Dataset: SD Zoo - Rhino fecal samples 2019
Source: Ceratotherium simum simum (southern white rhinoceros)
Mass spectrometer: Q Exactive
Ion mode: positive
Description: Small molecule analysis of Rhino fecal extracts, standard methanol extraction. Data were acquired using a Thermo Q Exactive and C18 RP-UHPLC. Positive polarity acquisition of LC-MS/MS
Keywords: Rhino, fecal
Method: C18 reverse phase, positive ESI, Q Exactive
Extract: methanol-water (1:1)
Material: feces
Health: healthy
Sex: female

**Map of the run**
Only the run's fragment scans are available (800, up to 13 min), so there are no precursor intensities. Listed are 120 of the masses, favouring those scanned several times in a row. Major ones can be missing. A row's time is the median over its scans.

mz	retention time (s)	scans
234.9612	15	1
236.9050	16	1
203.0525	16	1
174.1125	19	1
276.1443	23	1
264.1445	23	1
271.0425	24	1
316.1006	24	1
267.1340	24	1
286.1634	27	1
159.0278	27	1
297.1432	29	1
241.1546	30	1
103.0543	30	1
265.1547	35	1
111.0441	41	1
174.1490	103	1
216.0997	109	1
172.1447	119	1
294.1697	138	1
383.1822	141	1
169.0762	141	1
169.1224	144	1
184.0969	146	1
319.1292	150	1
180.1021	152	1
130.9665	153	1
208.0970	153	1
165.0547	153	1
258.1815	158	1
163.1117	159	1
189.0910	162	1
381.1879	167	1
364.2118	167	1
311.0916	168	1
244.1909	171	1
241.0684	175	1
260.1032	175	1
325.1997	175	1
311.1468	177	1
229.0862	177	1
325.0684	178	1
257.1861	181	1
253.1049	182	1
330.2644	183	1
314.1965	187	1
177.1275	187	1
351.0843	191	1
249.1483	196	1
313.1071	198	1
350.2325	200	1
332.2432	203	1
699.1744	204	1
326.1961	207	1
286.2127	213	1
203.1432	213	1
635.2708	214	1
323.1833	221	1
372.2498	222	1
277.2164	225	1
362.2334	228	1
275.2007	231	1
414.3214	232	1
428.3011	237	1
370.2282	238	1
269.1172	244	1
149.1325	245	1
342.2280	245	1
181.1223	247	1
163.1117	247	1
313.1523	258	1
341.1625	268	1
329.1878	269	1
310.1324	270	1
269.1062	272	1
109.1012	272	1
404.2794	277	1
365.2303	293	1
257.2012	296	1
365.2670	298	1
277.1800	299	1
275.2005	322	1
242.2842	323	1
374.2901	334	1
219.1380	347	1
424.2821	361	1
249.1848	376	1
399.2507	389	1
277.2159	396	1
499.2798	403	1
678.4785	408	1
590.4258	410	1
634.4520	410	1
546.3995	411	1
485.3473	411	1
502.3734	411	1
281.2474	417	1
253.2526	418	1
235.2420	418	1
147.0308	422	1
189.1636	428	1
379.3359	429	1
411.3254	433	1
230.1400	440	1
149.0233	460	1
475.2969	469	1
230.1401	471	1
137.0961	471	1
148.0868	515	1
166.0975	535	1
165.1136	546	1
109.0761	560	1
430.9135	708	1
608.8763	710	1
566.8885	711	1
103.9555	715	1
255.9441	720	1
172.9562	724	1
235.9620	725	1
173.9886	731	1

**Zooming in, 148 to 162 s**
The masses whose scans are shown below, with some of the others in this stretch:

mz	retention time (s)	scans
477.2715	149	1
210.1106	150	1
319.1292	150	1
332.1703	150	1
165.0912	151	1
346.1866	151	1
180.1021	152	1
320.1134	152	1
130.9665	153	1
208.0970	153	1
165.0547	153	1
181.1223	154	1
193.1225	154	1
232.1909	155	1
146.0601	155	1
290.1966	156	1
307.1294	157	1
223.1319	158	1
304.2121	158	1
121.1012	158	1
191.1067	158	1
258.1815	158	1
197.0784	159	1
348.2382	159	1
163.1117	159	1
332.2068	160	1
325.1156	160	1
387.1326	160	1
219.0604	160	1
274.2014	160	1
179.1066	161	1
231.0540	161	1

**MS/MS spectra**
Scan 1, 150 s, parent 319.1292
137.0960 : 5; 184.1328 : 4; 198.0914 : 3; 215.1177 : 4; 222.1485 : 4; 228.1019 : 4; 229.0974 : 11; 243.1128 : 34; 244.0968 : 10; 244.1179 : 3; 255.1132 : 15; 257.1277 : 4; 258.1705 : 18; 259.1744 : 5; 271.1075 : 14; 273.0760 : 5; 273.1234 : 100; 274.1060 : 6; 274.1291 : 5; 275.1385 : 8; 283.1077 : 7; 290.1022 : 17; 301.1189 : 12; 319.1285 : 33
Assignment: Ion C16H19N2O5+, likely [M+H]+ of C16H18N2O5; structure open. (p = 0.85).
Peaks:
  137.0960 C9H13O+
  215.1177 C13H15N2O+
  229.0974 C13H13N2O2+
  243.1128 C14H15N2O2+
  244.0968 C14H14NO3+
  255.1132 C15H15N2O2+
  271.1075 C15H15N2O3+
  273.0760 C15H13O5+
  273.1234 C15H17N2O3+
  275.1385 C15H19N2O3+
  283.1077 C16H15N2O3+
  290.1022 C15H16NO5+
  301.1189 C16H17N2O4+
  319.1285 precursor
Ranked candidates for C16H18N2O5 [M+H]+:
  COc1ccc2[nH]c3c(c2c1)CCNC3(CCC(=O)O)C(=O)O, p=24%
  something else, p=76%

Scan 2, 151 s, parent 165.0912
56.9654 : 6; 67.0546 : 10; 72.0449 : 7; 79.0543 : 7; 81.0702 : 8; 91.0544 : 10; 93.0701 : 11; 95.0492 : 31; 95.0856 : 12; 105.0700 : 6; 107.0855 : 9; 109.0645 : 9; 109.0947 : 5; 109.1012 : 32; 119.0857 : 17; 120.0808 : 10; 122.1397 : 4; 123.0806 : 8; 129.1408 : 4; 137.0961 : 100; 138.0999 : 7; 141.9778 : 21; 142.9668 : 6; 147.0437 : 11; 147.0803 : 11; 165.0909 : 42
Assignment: Ion formula C10H13O2+; adduct and structure open. (p = 1.00).
Peaks:
  67.0546 C5H7+
  79.0543 C6H7+
  81.0702 C6H9+
  91.0544 C7H7+
  93.0701 C7H9+
  95.0492 C6H7O+
  95.0856 C7H11+
  105.0700 C8H9+
  107.0855 C8H11+
  109.0645 C7H9O+
  109.1012 C8H13+
  119.0857 C9H11+
  123.0806 C8H11O+
  137.0961 C9H13O+
  147.0803 C10H11O+
  165.0909 precursor

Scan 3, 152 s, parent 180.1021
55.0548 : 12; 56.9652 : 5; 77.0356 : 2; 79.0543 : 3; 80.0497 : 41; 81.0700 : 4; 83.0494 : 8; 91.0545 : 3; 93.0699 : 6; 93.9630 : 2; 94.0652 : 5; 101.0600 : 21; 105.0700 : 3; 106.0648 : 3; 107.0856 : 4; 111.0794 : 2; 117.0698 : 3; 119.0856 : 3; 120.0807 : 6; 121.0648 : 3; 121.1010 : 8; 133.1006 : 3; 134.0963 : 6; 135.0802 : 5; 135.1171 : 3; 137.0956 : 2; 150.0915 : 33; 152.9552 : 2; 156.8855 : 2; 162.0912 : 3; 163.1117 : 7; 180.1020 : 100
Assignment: Ion formula C10H14NO2+; adduct and structure open. (p = 0.99).
Peaks:
  55.0548 C4H7+
  79.0543 C6H7+
  80.0497 C5H6N+
  81.0700 C6H9+
  83.0494 C5H7O+
  91.0545 C7H7+
  93.0699 C7H9+
  94.0652 C6H8N+
  101.0600 C5H9O2+
  105.0700 C8H9+
  106.0648 C7H8N+
  107.0856 C8H11+
  117.0698 C9H9+
  119.0856 C9H11+
  120.0807 C8H10N+
  121.0648 C8H9O+
  121.1010 C9H13+
  134.0963 C9H12N+
  135.0802 C9H11O+
  137.0956 C9H13O+
  150.0915 C9H12NO+
  162.0912 C10H12NO+
  180.1020 precursor

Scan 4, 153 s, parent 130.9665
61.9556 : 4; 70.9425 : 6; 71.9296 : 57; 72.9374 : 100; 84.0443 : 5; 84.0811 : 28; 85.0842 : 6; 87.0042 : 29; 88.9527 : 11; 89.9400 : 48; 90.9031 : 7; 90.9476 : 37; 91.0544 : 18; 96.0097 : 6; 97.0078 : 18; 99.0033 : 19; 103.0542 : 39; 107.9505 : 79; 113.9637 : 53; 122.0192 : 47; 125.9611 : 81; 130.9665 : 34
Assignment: Probably not a sample metabolite as such: iron adduct ion, FeC2H5NO2+. (p = 0.97)

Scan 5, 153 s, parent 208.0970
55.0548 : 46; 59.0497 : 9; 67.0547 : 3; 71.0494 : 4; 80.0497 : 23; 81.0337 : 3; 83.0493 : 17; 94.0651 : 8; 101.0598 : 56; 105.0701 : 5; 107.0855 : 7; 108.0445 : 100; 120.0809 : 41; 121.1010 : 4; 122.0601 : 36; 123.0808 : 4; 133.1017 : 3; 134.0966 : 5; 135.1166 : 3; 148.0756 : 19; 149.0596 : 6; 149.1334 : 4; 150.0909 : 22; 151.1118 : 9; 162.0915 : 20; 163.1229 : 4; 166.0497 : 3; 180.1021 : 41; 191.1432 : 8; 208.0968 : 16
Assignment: Ion formula C11H14NO3+; adduct and structure open. (p = 0.99).
Peaks:
  55.0548 C4H7+
  59.0497 C3H7O+
  80.0497 C5H6N+
  83.0493 C5H7O+
  94.0651 C6H8N+
  101.0598 C5H9O2+
  105.0701 C8H9+
  107.0855 C8H11+
  108.0445 C6H6NO+
  120.0809 C8H10N+
  121.1010 C9H13+
  122.0601 C7H8NO+
  134.0966 C9H12N+
  148.0756 C9H10NO+
  149.0596 C9H9O2+
  150.0909 C9H12NO+
  162.0915 C10H12NO+
  180.1021 C10H14NO2+
  208.0968 precursor
Ranked candidates:
  5-[2-formyl-5-(hydroxymethyl)pyrrol-1-yl]pentanoic acid, O=Cc1ccc(CO)n1CCCCC(=O)O as [M+H-H2O]+ (in silico), p=6%
  CC(C)C1C(=O)OCc2ccc(C=O)n21 as [M+H]+, p=6%
  CC(CC(=O)O)Cn1c(C=O)ccc1CO as [M+H-H2O]+ (in silico), p=3%
  something else, p=85%

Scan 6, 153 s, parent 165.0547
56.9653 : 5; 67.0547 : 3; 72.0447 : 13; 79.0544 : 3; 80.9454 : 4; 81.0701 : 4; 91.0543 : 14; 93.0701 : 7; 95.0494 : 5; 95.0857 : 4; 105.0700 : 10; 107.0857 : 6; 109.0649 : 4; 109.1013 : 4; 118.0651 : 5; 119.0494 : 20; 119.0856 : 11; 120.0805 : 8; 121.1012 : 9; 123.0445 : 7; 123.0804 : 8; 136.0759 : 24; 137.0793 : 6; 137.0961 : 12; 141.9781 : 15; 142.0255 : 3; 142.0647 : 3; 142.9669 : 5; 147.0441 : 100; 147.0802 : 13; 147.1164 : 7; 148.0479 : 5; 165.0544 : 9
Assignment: Ion formula C9H9O3+; adduct and structure open. (p = 1.00). Class: Cinnamic acids and derivatives.
Peaks:
  81.0701 C6H9+
  91.0543 C7H7+
  93.0701 C7H9+
  95.0494 C6H7O+
  119.0494 C8H7O+
  123.0445 C7H7O2+
  147.0441 C9H7O2+
  165.0544 precursor

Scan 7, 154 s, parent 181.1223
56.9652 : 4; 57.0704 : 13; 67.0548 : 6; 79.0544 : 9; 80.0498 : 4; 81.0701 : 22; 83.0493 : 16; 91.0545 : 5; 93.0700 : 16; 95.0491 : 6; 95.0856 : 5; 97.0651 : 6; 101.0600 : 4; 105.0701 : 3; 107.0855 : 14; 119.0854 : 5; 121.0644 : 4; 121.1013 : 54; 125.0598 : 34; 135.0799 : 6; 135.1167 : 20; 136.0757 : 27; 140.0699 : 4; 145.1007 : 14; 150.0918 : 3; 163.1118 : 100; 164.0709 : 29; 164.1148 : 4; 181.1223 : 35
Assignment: Ion C11H17O2+, likely [M+H]+ of C11H16O2; structure open. (p = 0.87).
Peaks:
  57.0704 C4H9+
  67.0548 C5H7+
  79.0544 C6H7+
  81.0701 C6H9+
  83.0493 C5H7O+
  91.0545 C7H7+
  93.0700 C7H9+
  95.0491 C6H7O+
  95.0856 C7H11+
  97.0651 C6H9O+
  101.0600 C5H9O2+
  107.0855 C8H11+
  119.0854 C9H11+
  121.1013 C9H13+
  125.0598 C7H9O2+
  135.0799 C9H11O+
  135.1167 C10H15+
  145.1007 C11H13+
  163.1118 C11H15O+
  181.1223 precursor
Ranked candidates for C11H16O2 [M+H]+:
  Dihydroactinidiolide, CC1(C)CCCC2(C)OC(=O)C=C12, p=30%
  4-(4-methylpent-3-enyl)-2,3-dihydropyran-6-one, CC(C)=CCCC1=CC(=O)OCC1, p=5%
  something else, p=65%

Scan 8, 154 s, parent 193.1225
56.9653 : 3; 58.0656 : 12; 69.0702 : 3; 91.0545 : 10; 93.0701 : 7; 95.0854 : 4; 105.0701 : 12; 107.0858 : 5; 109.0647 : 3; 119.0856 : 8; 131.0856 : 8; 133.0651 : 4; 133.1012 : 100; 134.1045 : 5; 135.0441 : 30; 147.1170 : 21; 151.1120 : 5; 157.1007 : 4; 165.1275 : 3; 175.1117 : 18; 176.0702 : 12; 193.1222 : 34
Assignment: Ion formula C12H17O2+; adduct and structure open. (p = 1.00).
Peaks:
  91.0545 C7H7+
  93.0701 C7H9+
  105.0701 C8H9+
  107.0858 C8H11+
  119.0856 C9H11+
  131.0856 C10H11+
  133.1012 C10H13+
  135.0441 C8H7O2+
  147.1170 C11H15+
  151.1120 C10H15O+
  175.1117 C12H15O+
  193.1222 precursor

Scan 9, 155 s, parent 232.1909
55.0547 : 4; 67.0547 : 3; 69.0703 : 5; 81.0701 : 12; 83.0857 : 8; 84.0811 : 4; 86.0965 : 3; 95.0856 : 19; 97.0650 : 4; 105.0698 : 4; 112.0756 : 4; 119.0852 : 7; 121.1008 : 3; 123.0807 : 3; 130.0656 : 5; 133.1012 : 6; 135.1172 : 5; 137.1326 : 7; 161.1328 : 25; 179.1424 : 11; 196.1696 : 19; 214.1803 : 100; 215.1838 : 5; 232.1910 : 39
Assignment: Ion C12H26NO3+, likely [M+H]+ of C12H25NO3; structure open. (p = 0.80).
Peaks:
  55.0547 C4H7+
  69.0703 C5H9+
  81.0701 C6H9+
  83.0857 C6H11+
  84.0811 C5H10N+
  95.0856 C7H11+
  97.0650 C6H9O+
  112.0756 C6H10NO+
  119.0852 C9H11+
  133.1012 C10H13+
  135.1172 C10H15+
  137.1326 C10H17+
  161.1328 C12H17+
  179.1424 C12H19O+
  196.1696 C12H22NO+
  214.1803 C12H24NO2+
  232.1910 precursor

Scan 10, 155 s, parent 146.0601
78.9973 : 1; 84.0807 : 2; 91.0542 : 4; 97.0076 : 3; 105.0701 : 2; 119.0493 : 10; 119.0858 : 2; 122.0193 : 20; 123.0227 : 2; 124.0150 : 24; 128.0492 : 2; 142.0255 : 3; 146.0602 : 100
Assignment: Ion formula C9H8NO+; adduct and structure open.

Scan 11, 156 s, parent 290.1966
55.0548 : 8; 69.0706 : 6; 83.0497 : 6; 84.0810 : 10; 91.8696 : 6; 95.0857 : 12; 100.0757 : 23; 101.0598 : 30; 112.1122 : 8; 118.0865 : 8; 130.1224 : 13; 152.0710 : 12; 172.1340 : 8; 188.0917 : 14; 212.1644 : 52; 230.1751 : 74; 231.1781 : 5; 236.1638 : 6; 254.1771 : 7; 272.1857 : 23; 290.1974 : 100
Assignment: Ion C14H28NO5+, likely [M+H]+ of C14H27NO5; structure open. (p = 0.96).
Peaks:
  55.0548 C4H7+
  69.0706 C5H9+
  83.0497 C5H7O+
  84.0810 C5H10N+
  95.0857 C7H11+
  100.0757 C5H10NO+
  101.0598 C5H9O2+
  112.1122 C7H14N+
  118.0865 C5H12NO2+
  130.1224 C7H16NO+
  152.0710 C8H10NO2+
  172.1340 C9H18NO2+
  188.0917 C8H14NO4+
  212.1644 C12H22NO2+
  230.1751 C12H24NO3+
  236.1638 C14H22NO2+
  272.1857 C14H26NO4+
  290.1974 precursor

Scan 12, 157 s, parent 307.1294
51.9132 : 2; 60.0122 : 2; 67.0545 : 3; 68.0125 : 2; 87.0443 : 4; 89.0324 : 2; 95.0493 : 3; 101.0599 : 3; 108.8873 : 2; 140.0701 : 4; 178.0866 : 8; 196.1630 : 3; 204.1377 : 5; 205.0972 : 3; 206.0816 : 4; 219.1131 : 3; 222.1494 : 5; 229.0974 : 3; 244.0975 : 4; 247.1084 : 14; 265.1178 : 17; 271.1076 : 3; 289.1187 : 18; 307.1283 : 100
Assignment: Ion C15H19N2O5+, likely [M+H]+ of C15H18N2O5; structure open. (p = 0.85).
Peaks:
  67.0545 C5H7+
  68.0125 C3H2NO+
  87.0443 C4H7O2+
  95.0493 C6H7O+
  101.0599 C5H9O2+
  140.0701 C7H10NO2+
  178.0866 C10H12NO2+
  204.1377 C13H18NO+
  205.0972 C11H13N2O2+
  206.0816 C11H12NO3+
  219.1131 C12H15N2O2+
  229.0974 C13H13N2O2+
  244.0975 C14H14NO3+
  247.1084 C13H15N2O3+
  265.1178 C13H17N2O4+
  271.1076 C15H15N2O3+
  289.1187 C15H17N2O4+
  307.1283 precursor

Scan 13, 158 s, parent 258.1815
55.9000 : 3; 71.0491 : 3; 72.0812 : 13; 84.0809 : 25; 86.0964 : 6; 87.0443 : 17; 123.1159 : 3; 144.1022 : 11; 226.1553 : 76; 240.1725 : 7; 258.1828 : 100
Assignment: Best ion formula, uncertain: C12H24N3O3+. This scan alone may not settle the call. (p = 0.69).
Peaks:
  71.0491 C4H7O+
  72.0812 C4H10N+
  84.0809 C5H10N+
  86.0964 C5H12N+
  87.0443 C4H7O2+
  144.1022 C7H14NO2+
  226.1553 C11H20N3O2+
  258.1828 precursor

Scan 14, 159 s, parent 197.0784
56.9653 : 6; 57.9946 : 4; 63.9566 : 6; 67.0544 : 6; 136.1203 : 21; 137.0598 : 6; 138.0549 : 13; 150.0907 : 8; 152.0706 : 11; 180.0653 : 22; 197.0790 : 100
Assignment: Best ion formula, uncertain: C8H14NaO4+. This ion alone may not settle the call.

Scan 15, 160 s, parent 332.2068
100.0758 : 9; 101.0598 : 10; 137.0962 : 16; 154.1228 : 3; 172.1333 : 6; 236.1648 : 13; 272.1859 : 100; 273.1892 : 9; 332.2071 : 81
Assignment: Ion C16H30NO6+, likely [M+H]+ of C16H29NO6; structure open. (p = 0.79).
Peaks:
  100.0758 C5H10NO+
  101.0598 C5H9O2+
  137.0962 C9H13O+
  172.1333 C9H18NO2+
  236.1648 C14H22NO2+
  272.1859 C14H26NO4+
  332.2071 precursor

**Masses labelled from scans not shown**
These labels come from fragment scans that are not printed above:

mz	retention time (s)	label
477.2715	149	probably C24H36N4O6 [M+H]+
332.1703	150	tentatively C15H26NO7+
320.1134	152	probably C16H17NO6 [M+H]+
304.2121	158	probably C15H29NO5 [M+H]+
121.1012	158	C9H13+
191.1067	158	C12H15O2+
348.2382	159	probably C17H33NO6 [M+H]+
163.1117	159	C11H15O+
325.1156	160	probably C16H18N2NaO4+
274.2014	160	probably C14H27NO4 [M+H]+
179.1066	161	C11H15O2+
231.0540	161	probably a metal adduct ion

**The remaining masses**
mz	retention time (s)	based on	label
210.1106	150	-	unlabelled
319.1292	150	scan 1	probably C16H18N2O5 [M+H]+
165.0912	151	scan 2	C10H13O2+
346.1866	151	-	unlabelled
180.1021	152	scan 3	C10H14NO2+
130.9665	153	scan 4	probably an iron adduct ion
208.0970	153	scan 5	C11H14NO3+
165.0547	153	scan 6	C9H9O3+
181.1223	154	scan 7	probably C11H16O2 [M+H]+
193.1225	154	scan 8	C12H17O2+
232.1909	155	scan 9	probably C12H25NO3 [M+H]+
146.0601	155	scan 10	probably C9H8NO+
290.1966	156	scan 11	probably C14H27NO5 [M+H]+
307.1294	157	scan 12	probably C15H18N2O5 [M+H]+
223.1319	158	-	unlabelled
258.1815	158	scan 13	tentatively C12H24N3O3+
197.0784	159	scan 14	tentatively C8H14NaO4+
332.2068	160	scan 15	probably C16H29NO6 [M+H]+
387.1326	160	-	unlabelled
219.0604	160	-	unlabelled